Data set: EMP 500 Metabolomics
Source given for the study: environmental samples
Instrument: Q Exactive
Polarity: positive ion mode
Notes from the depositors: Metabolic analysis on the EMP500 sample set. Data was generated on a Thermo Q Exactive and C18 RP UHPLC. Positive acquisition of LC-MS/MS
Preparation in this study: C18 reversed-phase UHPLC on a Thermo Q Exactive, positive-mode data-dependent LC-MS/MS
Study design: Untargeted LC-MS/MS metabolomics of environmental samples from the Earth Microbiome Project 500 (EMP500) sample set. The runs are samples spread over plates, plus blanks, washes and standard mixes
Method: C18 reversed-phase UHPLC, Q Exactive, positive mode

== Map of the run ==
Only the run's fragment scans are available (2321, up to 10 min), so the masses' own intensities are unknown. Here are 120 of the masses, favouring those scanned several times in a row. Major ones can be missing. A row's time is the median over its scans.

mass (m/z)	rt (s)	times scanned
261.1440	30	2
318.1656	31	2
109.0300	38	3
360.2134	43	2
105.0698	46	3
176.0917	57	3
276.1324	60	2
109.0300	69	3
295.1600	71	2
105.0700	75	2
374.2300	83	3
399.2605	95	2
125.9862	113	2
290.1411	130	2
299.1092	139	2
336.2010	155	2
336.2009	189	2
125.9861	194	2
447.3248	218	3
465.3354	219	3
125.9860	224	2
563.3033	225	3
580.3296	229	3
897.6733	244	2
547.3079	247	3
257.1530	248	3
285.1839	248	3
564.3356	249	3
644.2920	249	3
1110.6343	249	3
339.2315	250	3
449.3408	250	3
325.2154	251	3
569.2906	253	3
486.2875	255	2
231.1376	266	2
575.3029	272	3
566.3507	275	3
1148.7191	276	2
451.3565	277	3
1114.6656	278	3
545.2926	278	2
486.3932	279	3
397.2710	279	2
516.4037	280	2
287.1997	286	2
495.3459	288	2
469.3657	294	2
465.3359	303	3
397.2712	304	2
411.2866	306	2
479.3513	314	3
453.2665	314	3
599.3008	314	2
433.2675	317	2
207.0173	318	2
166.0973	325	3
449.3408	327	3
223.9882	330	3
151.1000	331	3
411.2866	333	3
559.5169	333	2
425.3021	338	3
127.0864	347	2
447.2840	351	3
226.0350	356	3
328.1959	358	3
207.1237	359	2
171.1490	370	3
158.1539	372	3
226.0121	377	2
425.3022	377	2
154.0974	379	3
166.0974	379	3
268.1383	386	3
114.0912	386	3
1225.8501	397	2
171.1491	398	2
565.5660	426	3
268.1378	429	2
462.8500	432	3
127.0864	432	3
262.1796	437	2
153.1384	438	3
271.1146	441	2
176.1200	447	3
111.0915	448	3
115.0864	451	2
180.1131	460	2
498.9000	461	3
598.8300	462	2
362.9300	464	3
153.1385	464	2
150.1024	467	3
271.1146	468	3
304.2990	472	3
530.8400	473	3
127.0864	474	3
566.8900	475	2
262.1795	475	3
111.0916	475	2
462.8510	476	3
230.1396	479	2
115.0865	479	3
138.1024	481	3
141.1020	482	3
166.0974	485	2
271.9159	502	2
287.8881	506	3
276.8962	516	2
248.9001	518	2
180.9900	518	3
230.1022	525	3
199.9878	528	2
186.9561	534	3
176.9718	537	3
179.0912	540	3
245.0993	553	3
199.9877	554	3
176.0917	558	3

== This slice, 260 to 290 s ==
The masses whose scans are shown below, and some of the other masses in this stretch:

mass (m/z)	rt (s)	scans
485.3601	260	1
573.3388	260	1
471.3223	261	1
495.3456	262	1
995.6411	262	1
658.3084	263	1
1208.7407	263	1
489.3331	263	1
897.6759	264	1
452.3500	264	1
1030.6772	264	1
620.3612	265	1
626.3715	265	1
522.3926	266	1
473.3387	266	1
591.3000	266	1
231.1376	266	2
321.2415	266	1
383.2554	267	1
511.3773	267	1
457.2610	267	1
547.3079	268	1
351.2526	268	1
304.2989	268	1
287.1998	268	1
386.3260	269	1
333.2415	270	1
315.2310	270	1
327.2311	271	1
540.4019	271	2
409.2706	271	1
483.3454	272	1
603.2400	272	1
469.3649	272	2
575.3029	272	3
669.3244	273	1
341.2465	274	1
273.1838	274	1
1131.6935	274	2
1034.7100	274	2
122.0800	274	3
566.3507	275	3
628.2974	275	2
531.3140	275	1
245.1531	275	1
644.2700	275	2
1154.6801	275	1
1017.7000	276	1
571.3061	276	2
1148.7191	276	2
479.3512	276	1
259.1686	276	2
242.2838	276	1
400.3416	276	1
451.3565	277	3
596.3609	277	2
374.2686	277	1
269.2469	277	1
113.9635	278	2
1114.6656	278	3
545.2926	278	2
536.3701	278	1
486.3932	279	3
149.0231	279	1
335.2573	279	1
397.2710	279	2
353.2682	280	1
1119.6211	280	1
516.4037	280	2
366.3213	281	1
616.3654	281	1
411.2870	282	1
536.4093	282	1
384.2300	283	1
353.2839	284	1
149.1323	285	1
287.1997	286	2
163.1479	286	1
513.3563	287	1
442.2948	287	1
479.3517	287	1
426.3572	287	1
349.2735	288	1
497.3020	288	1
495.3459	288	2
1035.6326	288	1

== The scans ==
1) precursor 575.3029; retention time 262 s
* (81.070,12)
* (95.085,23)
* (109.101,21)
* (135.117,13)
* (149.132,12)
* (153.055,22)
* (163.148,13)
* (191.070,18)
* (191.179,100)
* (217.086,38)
Tentative formulas, best first: C32H47O7S+, score 0.60; C26H48NaO12+, score 0.16; C28H47O12+, score 0.13. Top candidate: [M+H]+ of C32H46O7S. If C32H47O7S+: fragments: 217.086 C13H13O3+, 191.179 C14H23+, 191.070 C11H11O3+, 163.148 C12H19+, 153.055 C8H9O3+, 149.132 C11H17+, 135.117 C10H15+, 109.101 C8H13+, 95.085 C7H11+, 81.070 C6H9+. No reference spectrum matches.

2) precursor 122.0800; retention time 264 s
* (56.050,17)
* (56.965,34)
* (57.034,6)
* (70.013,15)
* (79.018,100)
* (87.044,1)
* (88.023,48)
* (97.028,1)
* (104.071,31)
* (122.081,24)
Precursor loses H2O to 104.071. By mass alone: 104.071 C4H10NO2+, 56.050 C3H6N+. No formula scored well. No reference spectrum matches.

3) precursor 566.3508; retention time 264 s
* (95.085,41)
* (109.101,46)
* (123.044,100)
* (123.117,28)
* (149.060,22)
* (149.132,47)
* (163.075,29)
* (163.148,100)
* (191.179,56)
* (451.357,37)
Tentative composition C31H52NO6S+. This ion alone may not settle the call.
Peak formulas, by exact mass:
- 95.085 C7H11+
- 109.101 C8H13+
- 123.044 C7H7O2+
- 123.117 C9H15+
- 149.060 C9H9O2+
- 149.132 C11H17+
- 163.075 C10H11O2+
- 163.148 C12H19+
- 191.179 C14H23+

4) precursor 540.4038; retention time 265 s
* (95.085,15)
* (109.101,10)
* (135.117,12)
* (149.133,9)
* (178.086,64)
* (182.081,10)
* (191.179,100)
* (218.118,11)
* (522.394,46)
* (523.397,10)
Level 4: C34H54NO4+.
Peak formulas, by exact mass:
- 95.085 C7H11+
- 109.101 C8H13+
- 135.117 C10H15+
- 149.133 C11H17+
- 178.086 C10H12NO2+
- 182.081 C9H12NO3+
- 191.179 C14H23+
- 218.118 C13H16NO2+
- 522.394 C34H52NO3+ loss of H2O

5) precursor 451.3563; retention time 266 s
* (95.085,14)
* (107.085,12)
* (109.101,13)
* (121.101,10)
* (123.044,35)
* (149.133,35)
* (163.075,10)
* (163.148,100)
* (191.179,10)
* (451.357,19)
Ion formula C31H47O2+; adduct and structure open. Class: Prenol lipids.
Peak formulas, by exact mass:
- 95.085 C7H11+
- 107.085 C8H11+
- 109.101 C8H13+
- 121.101 C9H13+
- 123.044 C7H7O2+
- 149.133 C11H17+
- 163.075 C10H11O2+
- 163.148 C12H19+
- 191.179 C14H23+
- 451.357 C31H47O2+ precursor

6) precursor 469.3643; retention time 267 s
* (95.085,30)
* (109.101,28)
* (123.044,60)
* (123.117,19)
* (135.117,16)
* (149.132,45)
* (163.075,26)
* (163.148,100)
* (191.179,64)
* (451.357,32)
Ion formula C31H49O3+; adduct and structure open. Class: Prenol lipids.
Peak formulas, by exact mass:
- 95.085 C7H11+
- 109.101 C8H13+
- 123.044 C7H7O2+
- 123.117 C9H15+
- 135.117 C10H15+
- 149.132 C11H17+
- 163.075 C10H11O2+
- 163.148 C12H19+
- 191.179 C14H23+
- 451.357 C31H47O2+ loss of H2O

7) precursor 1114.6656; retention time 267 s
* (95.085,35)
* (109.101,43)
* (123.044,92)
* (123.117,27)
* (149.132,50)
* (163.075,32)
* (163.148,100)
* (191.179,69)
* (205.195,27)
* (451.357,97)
C62H100NO12S2+; most likely C31H48O6S as [2M+NH4]+. No structure assigned. This ion alone may not settle the call.
Peak formulas, by exact mass:
- 95.085 C7H11+
- 109.101 C8H13+
- 123.044 C7H7O2+
- 123.117 C9H15+
- 149.132 C11H17+
- 163.075 C10H11O2+
- 163.148 C12H19+
- 191.179 C14H23+
- 205.195 C15H25+
- 451.357 C31H47O2+

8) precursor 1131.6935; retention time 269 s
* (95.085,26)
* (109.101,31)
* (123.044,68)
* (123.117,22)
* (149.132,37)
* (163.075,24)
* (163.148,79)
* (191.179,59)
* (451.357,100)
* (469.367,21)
By mass alone: 163.148 C12H19+, 149.132 C11H17+, 123.117 C9H15+, 123.044 C7H7O2+, 109.101 C8H13+, 95.085 C7H11+. No formula scored well. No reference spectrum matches.

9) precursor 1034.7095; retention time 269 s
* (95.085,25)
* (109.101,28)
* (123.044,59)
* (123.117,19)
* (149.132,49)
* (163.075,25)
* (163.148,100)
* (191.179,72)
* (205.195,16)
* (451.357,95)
Tentative composition C58H100NO14+.
Peak formulas, by exact mass:
- 95.085 C7H11+
- 109.101 C8H13+
- 123.044 C7H7O2+
- 123.117 C9H15+
- 149.132 C11H17+
- 163.075 C10H11O2+
- 163.148 C12H19+
- 191.179 C14H23+
- 205.195 C15H25+
- 451.357 C31H47O2+

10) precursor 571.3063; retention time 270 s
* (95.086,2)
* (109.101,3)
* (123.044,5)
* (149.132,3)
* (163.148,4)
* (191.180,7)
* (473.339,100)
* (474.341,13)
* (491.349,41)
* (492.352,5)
C31H48NaO6S+; most likely C31H48O6S as [M+Na]+. No structure assigned. Class: Prenol lipids.
Peak formulas, by exact mass:
- 123.044 C7H7O2+
- 191.180 C14H23+
- 473.339 C31H46NaO2+ loss of H2O4S
- 491.349 C31H48NaO3+ loss of SO3
Chance of each structure for C31H48O6S [M+Na]+:
- halisulfate 1, CC(=CCc1cc(O)ccc1O)CCCC(C)C(CC1C(C)=CCC2C(C)(C)CCCC12C)OS(=O)(=O)O: 19%
- something else: 81%

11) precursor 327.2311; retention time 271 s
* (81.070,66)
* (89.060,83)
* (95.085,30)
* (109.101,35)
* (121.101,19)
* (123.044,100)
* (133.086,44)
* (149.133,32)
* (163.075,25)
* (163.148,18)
Ion formula C22H31O2+; adduct and structure open. Class: Prenol lipids.
Peak formulas, by exact mass:
- 81.070 C6H9+
- 95.085 C7H11+
- 109.101 C8H13+
- 121.101 C9H13+
- 123.044 C7H7O2+
- 149.133 C11H17+ loss of C11H14O2
- 163.075 C10H11O2+ loss of C12H20
- 163.148 C12H19+ loss of C10H12O2

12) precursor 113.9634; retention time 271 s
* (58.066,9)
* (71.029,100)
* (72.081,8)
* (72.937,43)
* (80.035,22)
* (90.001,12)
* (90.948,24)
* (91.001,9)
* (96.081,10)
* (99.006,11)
No formula scored well. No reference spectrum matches.

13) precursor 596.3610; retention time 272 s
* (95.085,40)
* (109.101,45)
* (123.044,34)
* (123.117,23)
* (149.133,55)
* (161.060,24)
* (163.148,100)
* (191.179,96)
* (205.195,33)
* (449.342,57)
Tentative composition C32H54NO7S+.
Peak formulas, by exact mass:
- 95.085 C7H11+
- 109.101 C8H13+
- 123.044 C7H7O2+
- 123.117 C9H15+
- 149.133 C11H17+
- 161.060 C10H9O2+
- 163.148 C12H19+
- 191.179 C14H23+
- 205.195 C15H25+
- 449.342 C31H45O2+

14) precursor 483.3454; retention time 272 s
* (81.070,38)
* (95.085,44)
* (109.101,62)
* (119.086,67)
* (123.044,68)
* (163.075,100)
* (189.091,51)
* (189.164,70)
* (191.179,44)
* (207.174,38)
Ion formula C31H47O4+; adduct and structure open.
Peak formulas, by exact mass:
- 81.070 C6H9+
- 95.085 C7H11+
- 109.101 C8H13+
- 119.086 C9H11+
- 123.044 C7H7O2+
- 163.075 C10H11O2+
- 189.091 C12H13O2+
- 189.164 C14H21+
- 191.179 C14H23+
- 207.174 C14H23O+

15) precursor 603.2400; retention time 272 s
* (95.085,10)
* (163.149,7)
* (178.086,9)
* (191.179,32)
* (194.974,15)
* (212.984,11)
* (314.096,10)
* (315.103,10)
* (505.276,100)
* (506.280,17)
By mass alone: 163.149 C12H19+, 95.085 C7H11+. No formula scored well. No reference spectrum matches.

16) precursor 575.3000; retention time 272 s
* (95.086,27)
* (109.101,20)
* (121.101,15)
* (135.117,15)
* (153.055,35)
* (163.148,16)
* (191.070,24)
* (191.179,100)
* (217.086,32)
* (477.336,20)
Tentative formulas, best first: C35H43O7+, score 0.69. If C35H43O7+: fragments: 217.086 C13H13O3+, 191.179 C14H23+, 191.070 C11H11O3+, 163.148 C12H19+, 153.055 C8H9O3+, 135.117 C10H15+, 121.101 C9H13+, 109.101 C8H13+, 95.086 C7H11+. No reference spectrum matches.

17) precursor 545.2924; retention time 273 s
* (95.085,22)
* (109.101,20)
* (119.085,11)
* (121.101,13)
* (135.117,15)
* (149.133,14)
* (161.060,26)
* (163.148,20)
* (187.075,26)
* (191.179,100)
Tentative formulas, best first: C31H45O6S+, score 0.62; C27H45O11+, score 0.09. If C31H45O6S+: assigned product ions: 191.179 C14H23+, 187.075 C12H11O2+, 163.148 C12H19+, 161.060 C10H9O2+, 149.133 C11H17+, 135.117 C10H15+, 121.101 C9H13+, 119.085 C9H11+, 109.101 C8H13+, 95.085 C7H11+. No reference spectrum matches.

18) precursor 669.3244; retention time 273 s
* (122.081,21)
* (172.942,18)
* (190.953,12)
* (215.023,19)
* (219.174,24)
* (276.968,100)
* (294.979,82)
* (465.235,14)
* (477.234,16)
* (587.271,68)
By mass alone: 122.081 C4H12NO3+. No formula scored well. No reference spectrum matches.

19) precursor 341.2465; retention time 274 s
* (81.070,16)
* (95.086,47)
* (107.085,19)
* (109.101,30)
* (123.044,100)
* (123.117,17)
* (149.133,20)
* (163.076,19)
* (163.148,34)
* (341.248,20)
Ion formula C23H33O2+; adduct and structure open.
Peak formulas, by exact mass:
- 81.070 C6H9+
- 95.086 C7H11+
- 107.085 C8H11+
- 109.101 C8H13+
- 123.044 C7H7O2+
- 123.117 C9H15+
- 149.133 C11H17+ loss of C12H16O2
- 163.076 C10H11O2+ loss of C13H22
- 163.148 C12H19+ loss of C11H14O2
- 341.248 C23H33O2+ precursor

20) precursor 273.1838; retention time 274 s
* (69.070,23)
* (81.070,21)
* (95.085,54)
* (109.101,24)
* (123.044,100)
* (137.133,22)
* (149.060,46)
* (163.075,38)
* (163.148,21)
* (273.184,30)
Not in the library, but it fragments like bakuchiol (C=CC(C)(C=Cc1ccc(O)cc1)CCC=C(C)C) offset by +15.9949 = +O. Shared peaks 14, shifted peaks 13. Formula C18H24O2, [M+H]+. Most simply an extra oxygen (hydroxylated or oxidized form), position undetermined. The formula is firmer than the structure.
Peak formulas, by exact mass:
- 69.070 C5H9+
- 81.070 C6H9+ loss of C12H16O2
- 95.085 C7H11+ loss of C11H14O2
- 109.101 C8H13+ loss of C10H12O2
- 123.044 C7H7O2+ loss of C11H18
- 137.133 C10H17+ loss of C8H8O2
- 149.060 C9H9O2+ loss of C9H16
- 163.075 C10H11O2+ loss of C8H14
- 163.148 C12H19+ loss of C6H6O2
- 273.184 C18H25O2+ precursor

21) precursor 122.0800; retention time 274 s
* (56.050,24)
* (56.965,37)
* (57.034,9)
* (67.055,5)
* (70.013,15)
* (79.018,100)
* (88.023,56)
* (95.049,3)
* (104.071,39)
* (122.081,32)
Precursor loses H2O to 104.071. By mass alone: 104.071 C4H10NO2+, 56.050 C3H6N+. No formula scored well. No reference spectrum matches.

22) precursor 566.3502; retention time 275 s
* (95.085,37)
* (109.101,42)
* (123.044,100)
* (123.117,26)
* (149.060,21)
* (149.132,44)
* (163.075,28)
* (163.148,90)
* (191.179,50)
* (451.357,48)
Comes out with scan 7, and the two masses fit one molecule, C31H48O6S, as [2M+NH4]+ there and [M+NH4]+ here. That would make the ion C31H52NO6S+.
Peak formulas, by exact mass:
- 95.085 C7H11+
- 109.101 C8H13+
- 123.044 C7H7O2+
- 123.117 C9H15+
- 149.060 C9H9O2+
- 149.132 C11H17+
- 163.075 C10H11O2+
- 163.148 C12H19+
- 191.179 C14H23+

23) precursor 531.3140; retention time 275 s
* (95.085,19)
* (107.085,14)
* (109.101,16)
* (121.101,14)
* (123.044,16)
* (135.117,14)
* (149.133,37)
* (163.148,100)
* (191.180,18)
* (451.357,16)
Comes out with scan 7, and together they fit one molecule, C31H48O6S, as [2M+NH4]+ there and [M+H-H2O]+ here. The ion is then C31H47O5S+.
Peak formulas, by exact mass:
- 95.085 C7H11+
- 107.085 C8H11+
- 109.101 C8H13+
- 121.101 C9H13+
- 123.044 C7H7O2+
- 135.117 C10H15+
- 149.133 C11H17+
- 163.148 C12H19+
- 191.180 C14H23+
- 451.357 C31H47O2+ loss of SO3

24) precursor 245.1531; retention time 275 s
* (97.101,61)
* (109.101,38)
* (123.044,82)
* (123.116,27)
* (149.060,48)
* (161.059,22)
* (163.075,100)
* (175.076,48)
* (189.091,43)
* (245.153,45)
Ion formula C16H21O2+; adduct and structure open.
Peak formulas, by exact mass:
- 97.101 C7H13+ loss of C9H8O2
- 109.101 C8H13+ loss of C8H8O2
- 123.044 C7H7O2+ loss of C9H14
- 123.116 C9H15+ loss of C7H6O2
- 149.060 C9H9O2+ loss of C7H12
- 161.059 C10H9O2+ loss of C6H12
- 163.075 C10H11O2+ loss of C6H10
- 175.076 C11H11O2+ loss of C5H10
- 189.091 C12H13O2+ loss of C4H8
- 245.153 C16H21O2+ precursor

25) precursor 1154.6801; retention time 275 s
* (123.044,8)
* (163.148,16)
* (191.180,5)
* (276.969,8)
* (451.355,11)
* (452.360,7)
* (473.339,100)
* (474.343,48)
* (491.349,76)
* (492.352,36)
By mass alone: 163.148 C12H19+, 123.044 C7H7O2+. No formula scored well. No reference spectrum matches.

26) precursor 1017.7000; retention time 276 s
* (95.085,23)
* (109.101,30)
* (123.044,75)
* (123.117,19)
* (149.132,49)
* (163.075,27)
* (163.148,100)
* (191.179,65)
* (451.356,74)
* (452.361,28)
By mass alone: 163.148 C12H19+, 149.132 C11H17+, 123.117 C9H15+, 109.101 C8H13+, 95.085 C7H11+. No formula scored well. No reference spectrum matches.

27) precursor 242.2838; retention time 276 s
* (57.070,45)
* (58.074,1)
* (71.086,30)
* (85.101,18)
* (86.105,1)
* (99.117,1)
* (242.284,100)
Ion formula C16H36N+; adduct and structure open. Class: Organonitrogen compounds.
Peak formulas, by exact mass:
- 57.070 C4H9+ loss of C12H27N
- 71.086 C5H11+ loss of C11H25N
- 85.101 C6H13+ loss of C10H23N
- 242.284 C16H36N+ precursor

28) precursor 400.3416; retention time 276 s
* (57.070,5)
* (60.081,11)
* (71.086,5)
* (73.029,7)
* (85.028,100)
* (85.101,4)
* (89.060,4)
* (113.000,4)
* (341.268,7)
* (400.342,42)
Ion formula C23H46NO4+; adduct and structure open. Class: Fatty Acyls.
Peak formulas, by exact mass:
- 57.070 C4H9+
- 60.081 C3H10N+
- 71.086 C5H11+
- 73.029 C3H5O2+
- 85.028 C4H5O2+
- 341.268 C20H37O4+ loss of C3H9N
- 400.342 C23H46NO4+ precursor

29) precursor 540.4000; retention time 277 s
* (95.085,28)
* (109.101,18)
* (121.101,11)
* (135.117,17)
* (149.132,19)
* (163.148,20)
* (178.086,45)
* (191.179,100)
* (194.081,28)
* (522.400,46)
Tentative composition C27H59NO7P+. This scan alone may not settle the call.
Peak formulas, by exact mass:
- 95.085 C7H11+
- 109.101 C8H13+
- 121.101 C9H13+
- 135.117 C10H15+
- 149.132 C11H17+
- 163.148 C12H19+
- 178.086 C10H12NO2+
- 191.179 C14H23+
- 194.081 C10H12NO3+

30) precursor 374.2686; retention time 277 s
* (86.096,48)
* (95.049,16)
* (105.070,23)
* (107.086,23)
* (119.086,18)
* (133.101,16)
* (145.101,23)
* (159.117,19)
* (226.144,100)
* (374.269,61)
C23H36NO3+; most likely C23H35NO3 as [M+H]+. No structure assigned.
Peak formulas, by exact mass:
- 86.096 C5H12N+
- 95.049 C6H7O+
- 105.070 C8H9+
- 107.086 C8H11+
- 119.086 C9H11+
- 133.101 C10H13+
- 145.101 C11H13+
- 159.117 C12H15+
- 226.144 C12H20NO3+ loss of C11H16
- 374.269 C23H36NO3+ precursor

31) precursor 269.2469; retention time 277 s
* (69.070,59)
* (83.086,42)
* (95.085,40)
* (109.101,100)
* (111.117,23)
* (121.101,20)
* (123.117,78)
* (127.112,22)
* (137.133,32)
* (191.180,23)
C17H33O2+; most likely C17H32O2 as [M+H]+. No structure assigned.
Peak formulas, by exact mass:
- 69.070 C5H9+
- 83.086 C6H11+ loss of C11H22O2
- 95.085 C7H11+ loss of C10H22O2
- 109.101 C8H13+ loss of C9H20O2
- 111.117 C8H15+ loss of C9H18O2
- 121.101 C9H13+
- 123.117 C9H15+ loss of C8H18O2
- 127.112 C8H15O+ loss of C9H18O
- 137.133 C10H17+ loss of C7H16O2
Chance of each structure for C17H32O2 [M+H]+:
- CC(O)CC1C(C)(O)CCC2C(C)(C)CCCC21C: 16%
- something else: 84%

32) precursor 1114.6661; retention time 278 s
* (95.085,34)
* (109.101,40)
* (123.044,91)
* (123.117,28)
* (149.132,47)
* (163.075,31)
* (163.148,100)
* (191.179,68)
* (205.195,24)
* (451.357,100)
C62H100NO12S2+; most likely C31H48O6S as [2M+NH4]+. No structure assigned. This ion alone may not settle the call.
Peak formulas, by exact mass:
- 95.085 C7H11+
- 109.101 C8H13+
- 123.044 C7H7O2+
- 123.117 C9H15+
- 149.132 C11H17+
- 163.075 C10H11O2+
- 163.148 C12H19+
- 191.179 C14H23+
- 205.195 C15H25+
- 451.357 C31H47O2+

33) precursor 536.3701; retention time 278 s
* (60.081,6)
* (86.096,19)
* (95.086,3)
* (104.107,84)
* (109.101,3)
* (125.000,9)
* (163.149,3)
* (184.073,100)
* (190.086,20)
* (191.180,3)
[M+H]+ of LPC 19:1, C27H54NO7P (rule-based lipid annotation).
Peak formulas, by exact mass:
- 60.081 C3H10N+
- 86.096 C5H12N+
- 104.107 C5H14NO+
- 125.000 C2H6O4P+
- 184.073 C5H15NO4P+
- 190.086 C11H12NO2+

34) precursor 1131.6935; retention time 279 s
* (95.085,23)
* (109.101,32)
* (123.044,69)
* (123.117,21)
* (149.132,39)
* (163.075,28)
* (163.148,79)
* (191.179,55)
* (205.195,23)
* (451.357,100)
By mass alone: 163.148 C12H19+, 149.132 C11H17+, 123.117 C9H15+, 123.044 C7H7O2+, 109.101 C8H13+, 95.085 C7H11+. No formula scored well. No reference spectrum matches.

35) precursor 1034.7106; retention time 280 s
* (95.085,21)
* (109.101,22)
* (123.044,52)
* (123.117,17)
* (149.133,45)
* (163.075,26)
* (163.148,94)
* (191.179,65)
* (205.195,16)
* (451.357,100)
Tentative composition C58H100NO14+.
Peak formulas, by exact mass:
- 95.085 C7H11+
- 109.101 C8H13+
- 123.044 C7H7O2+
- 123.117 C9H15+
- 149.133 C11H17+
- 163.075 C10H11O2+
- 163.148 C12H19+
- 191.179 C14H23+
- 205.195 C15H25+
- 451.357 C31H47O2+

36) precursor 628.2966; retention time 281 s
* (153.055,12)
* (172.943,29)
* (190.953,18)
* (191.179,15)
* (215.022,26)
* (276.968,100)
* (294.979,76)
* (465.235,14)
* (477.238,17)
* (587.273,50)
By mass alone: 153.055 C8H9O3+. No formula scored well. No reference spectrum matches.

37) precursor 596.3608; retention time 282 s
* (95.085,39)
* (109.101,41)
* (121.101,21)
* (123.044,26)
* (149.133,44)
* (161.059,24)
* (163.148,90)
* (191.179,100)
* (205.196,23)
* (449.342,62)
Tentative composition C32H54NO7S+.
Peak formulas, by exact mass:
- 95.085 C7H11+
- 109.101 C8H13+
- 121.101 C9H13+
- 123.044 C7H7O2+
- 149.133 C11H17+
- 161.059 C10H9O2+
- 163.148 C12H19+
- 191.179 C14H23+
- 205.196 C15H25+
- 449.342 C31H45O2+

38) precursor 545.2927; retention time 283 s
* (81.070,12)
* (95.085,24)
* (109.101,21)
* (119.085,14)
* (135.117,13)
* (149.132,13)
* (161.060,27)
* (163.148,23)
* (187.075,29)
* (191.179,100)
Tentative formulas, best first: C31H45O6S+, score 0.65; C27H45O11+, score 0.10; C25H46NaO11+, score 0.08. If C31H45O6S+: peaks explained: 191.179 C14H23+, 187.075 C12H11O2+, 163.148 C12H19+, 161.060 C10H9O2+, 149.132 C11H17+, 135.117 C10H15+, 119.085 C9H11+, 109.101 C8H13+, 95.085 C7H11+, 81.070 C6H9+. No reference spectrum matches.

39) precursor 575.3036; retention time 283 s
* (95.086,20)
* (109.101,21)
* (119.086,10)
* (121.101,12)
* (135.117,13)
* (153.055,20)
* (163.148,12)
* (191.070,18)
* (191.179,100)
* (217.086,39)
Tentative formulas, best first: C32H47O7S+, score 0.57; C28H47O12+, score 0.25; C26H48NaO12+, score 0.16. Top candidate: [M+H]+ of C32H46O7S. If C32H47O7S+: fragments: 217.086 C13H13O3+, 191.179 C14H23+, 191.070 C11H11O3+, 163.148 C12H19+, 153.055 C8H9O3+, 135.117 C10H15+, 121.101 C9H13+, 119.086 C9H11+, 109.101 C8H13+, 95.086 C7H11+. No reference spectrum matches.

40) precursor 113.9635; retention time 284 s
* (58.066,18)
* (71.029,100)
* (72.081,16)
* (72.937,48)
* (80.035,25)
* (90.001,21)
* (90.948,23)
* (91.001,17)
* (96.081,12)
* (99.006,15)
No formula scored well. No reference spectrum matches.

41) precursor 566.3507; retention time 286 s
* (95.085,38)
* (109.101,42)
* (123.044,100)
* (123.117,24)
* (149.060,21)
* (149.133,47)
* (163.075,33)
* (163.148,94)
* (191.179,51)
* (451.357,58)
This mass peaks at the same time as that of scan 7, and together they fit one molecule, C31H48O6S, as [2M+NH4]+ there and [M+NH4]+ here. So this ion is probably C31H52NO6S+.
Peak formulas, by exact mass:
- 95.085 C7H11+
- 109.101 C8H13+
- 123.044 C7H7O2+
- 123.117 C9H15+
- 149.060 C9H9O2+
- 149.133 C11H17+
- 163.075 C10H11O2+
- 163.148 C12H19+
- 191.179 C14H23+

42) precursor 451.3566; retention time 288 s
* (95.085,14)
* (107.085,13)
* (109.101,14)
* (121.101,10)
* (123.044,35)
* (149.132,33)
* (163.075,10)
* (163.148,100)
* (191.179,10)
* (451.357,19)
Ion formula C31H47O2+; adduct and structure open. Class: Prenol lipids.
Peak formulas, by exact mass:
- 95.085 C7H11+
- 107.085 C8H11+
- 109.101 C8H13+
- 121.101 C9H13+
- 123.044 C7H7O2+
- 149.132 C11H17+
- 163.075 C10H11O2+
- 163.148 C12H19+
- 191.179 C14H23+
- 451.357 C31H47O2+ precursor
Chance of each structure:
- CC(C)=CCCC(C)=CCCC(C)=CCCC(C)=CCCC(C)(O)CCc1cccc(O)c1O as [M+H-H2O]+: 5%
- coscinoquinol, (rel)-, CC(=CCc1cc(O)ccc1O)CCCC(C)=CCC1C(C)=CCC2C(C)(C)CCCC12C as [M+H]+: 5%
- CC(=CCc1cc(O)ccc1O)CCCC(C)C(O)CC1C(C)=CCC2C(C)(C)CCCC12C as [M+H-H2O]+: 5%
- CC(C)=CCCC(C)=CCCC(C)=CCCC(C)=CCCC1(C)CCc2cc(O)ccc2O1 as [M+H]+: 4%
- something else: 81%

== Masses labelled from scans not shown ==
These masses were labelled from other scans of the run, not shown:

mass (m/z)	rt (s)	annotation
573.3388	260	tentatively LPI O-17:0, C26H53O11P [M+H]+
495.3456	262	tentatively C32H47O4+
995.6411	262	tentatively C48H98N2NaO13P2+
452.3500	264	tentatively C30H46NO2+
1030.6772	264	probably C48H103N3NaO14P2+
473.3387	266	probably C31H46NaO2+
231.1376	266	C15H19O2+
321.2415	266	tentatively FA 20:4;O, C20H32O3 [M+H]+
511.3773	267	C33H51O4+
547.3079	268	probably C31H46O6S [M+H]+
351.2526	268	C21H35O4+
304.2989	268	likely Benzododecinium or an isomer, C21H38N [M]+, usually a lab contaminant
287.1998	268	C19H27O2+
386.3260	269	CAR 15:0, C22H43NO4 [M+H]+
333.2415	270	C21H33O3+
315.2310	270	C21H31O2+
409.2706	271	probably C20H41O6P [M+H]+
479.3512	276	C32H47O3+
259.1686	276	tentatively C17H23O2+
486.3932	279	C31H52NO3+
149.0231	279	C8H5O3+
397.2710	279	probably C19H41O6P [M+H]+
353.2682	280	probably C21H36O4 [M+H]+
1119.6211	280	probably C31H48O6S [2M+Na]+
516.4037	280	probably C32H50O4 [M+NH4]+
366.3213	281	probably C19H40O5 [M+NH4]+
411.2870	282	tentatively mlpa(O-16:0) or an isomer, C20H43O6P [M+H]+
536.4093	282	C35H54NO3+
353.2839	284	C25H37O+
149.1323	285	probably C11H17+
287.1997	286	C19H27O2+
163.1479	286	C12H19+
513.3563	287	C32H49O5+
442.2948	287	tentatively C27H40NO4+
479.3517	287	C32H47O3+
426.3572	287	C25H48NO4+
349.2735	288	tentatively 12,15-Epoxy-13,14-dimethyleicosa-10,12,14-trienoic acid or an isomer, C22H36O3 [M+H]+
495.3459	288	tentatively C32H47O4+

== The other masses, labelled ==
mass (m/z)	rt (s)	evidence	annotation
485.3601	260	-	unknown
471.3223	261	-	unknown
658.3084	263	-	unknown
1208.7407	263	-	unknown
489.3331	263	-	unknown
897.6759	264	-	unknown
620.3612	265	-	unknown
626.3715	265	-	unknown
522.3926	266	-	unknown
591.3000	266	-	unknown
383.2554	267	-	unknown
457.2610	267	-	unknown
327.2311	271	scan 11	C22H31O2+
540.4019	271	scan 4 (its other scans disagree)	C34H54NO4+
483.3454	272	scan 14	C31H47O4+
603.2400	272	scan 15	unknown
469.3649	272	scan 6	C31H49O3+
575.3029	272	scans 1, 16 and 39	unknown
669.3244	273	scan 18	unknown
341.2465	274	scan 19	C23H33O2+
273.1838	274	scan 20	probably C18H24O2 [M+H]+
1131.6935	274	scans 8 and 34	unknown
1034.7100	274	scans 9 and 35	tentatively C58H100NO14+
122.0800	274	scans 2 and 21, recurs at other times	unknown (perhaps background, or a peak's tail)
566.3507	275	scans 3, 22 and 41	probably C31H48O6S [M+NH4]+
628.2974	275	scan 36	unknown
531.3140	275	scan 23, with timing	probably [M+H-H2O]+ of the molecule that gives 566.3507 (C31H48O6S)
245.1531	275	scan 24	C16H21O2+
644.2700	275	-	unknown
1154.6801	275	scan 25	unknown
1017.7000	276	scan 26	unknown
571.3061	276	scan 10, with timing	probably [M+Na]+ of the molecule that gives 566.3507 (C31H48O6S)
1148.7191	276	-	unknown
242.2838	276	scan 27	C16H36N+
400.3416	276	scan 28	C23H46NO4+
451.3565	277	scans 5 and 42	C31H47O2+
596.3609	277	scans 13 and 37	tentatively C32H54NO7S+
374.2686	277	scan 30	probably C23H35NO3 [M+H]+
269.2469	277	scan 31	probably C17H32O2 [M+H]+
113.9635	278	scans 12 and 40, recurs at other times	unknown (perhaps background, or a peak's tail)
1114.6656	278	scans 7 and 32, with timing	probably [2M+NH4]+ of the molecule that gives 566.3507 (C31H48O6S)
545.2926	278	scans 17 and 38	unknown
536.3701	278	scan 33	LPC 19:1, C27H54NO7P [M+H]+
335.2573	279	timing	probably [M+H-H2O]+ of the molecule that gives 353.2682 (C21H36O4)
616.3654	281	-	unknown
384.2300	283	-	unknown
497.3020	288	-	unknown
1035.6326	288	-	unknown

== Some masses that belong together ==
- At 275 s, 4 masses probably come from one molecule, C31H48O6S: 566.3507 [M+NH4]+, 571.3061 [M+Na]+, 531.3140 [M+H-H2O]+ and 1114.6656 [2M+NH4]+.
- At 280 s, 2 masses probably come from one molecule, C21H36O4: 353.2682 [M+H]+ and 335.2573 [M+H-H2O]+.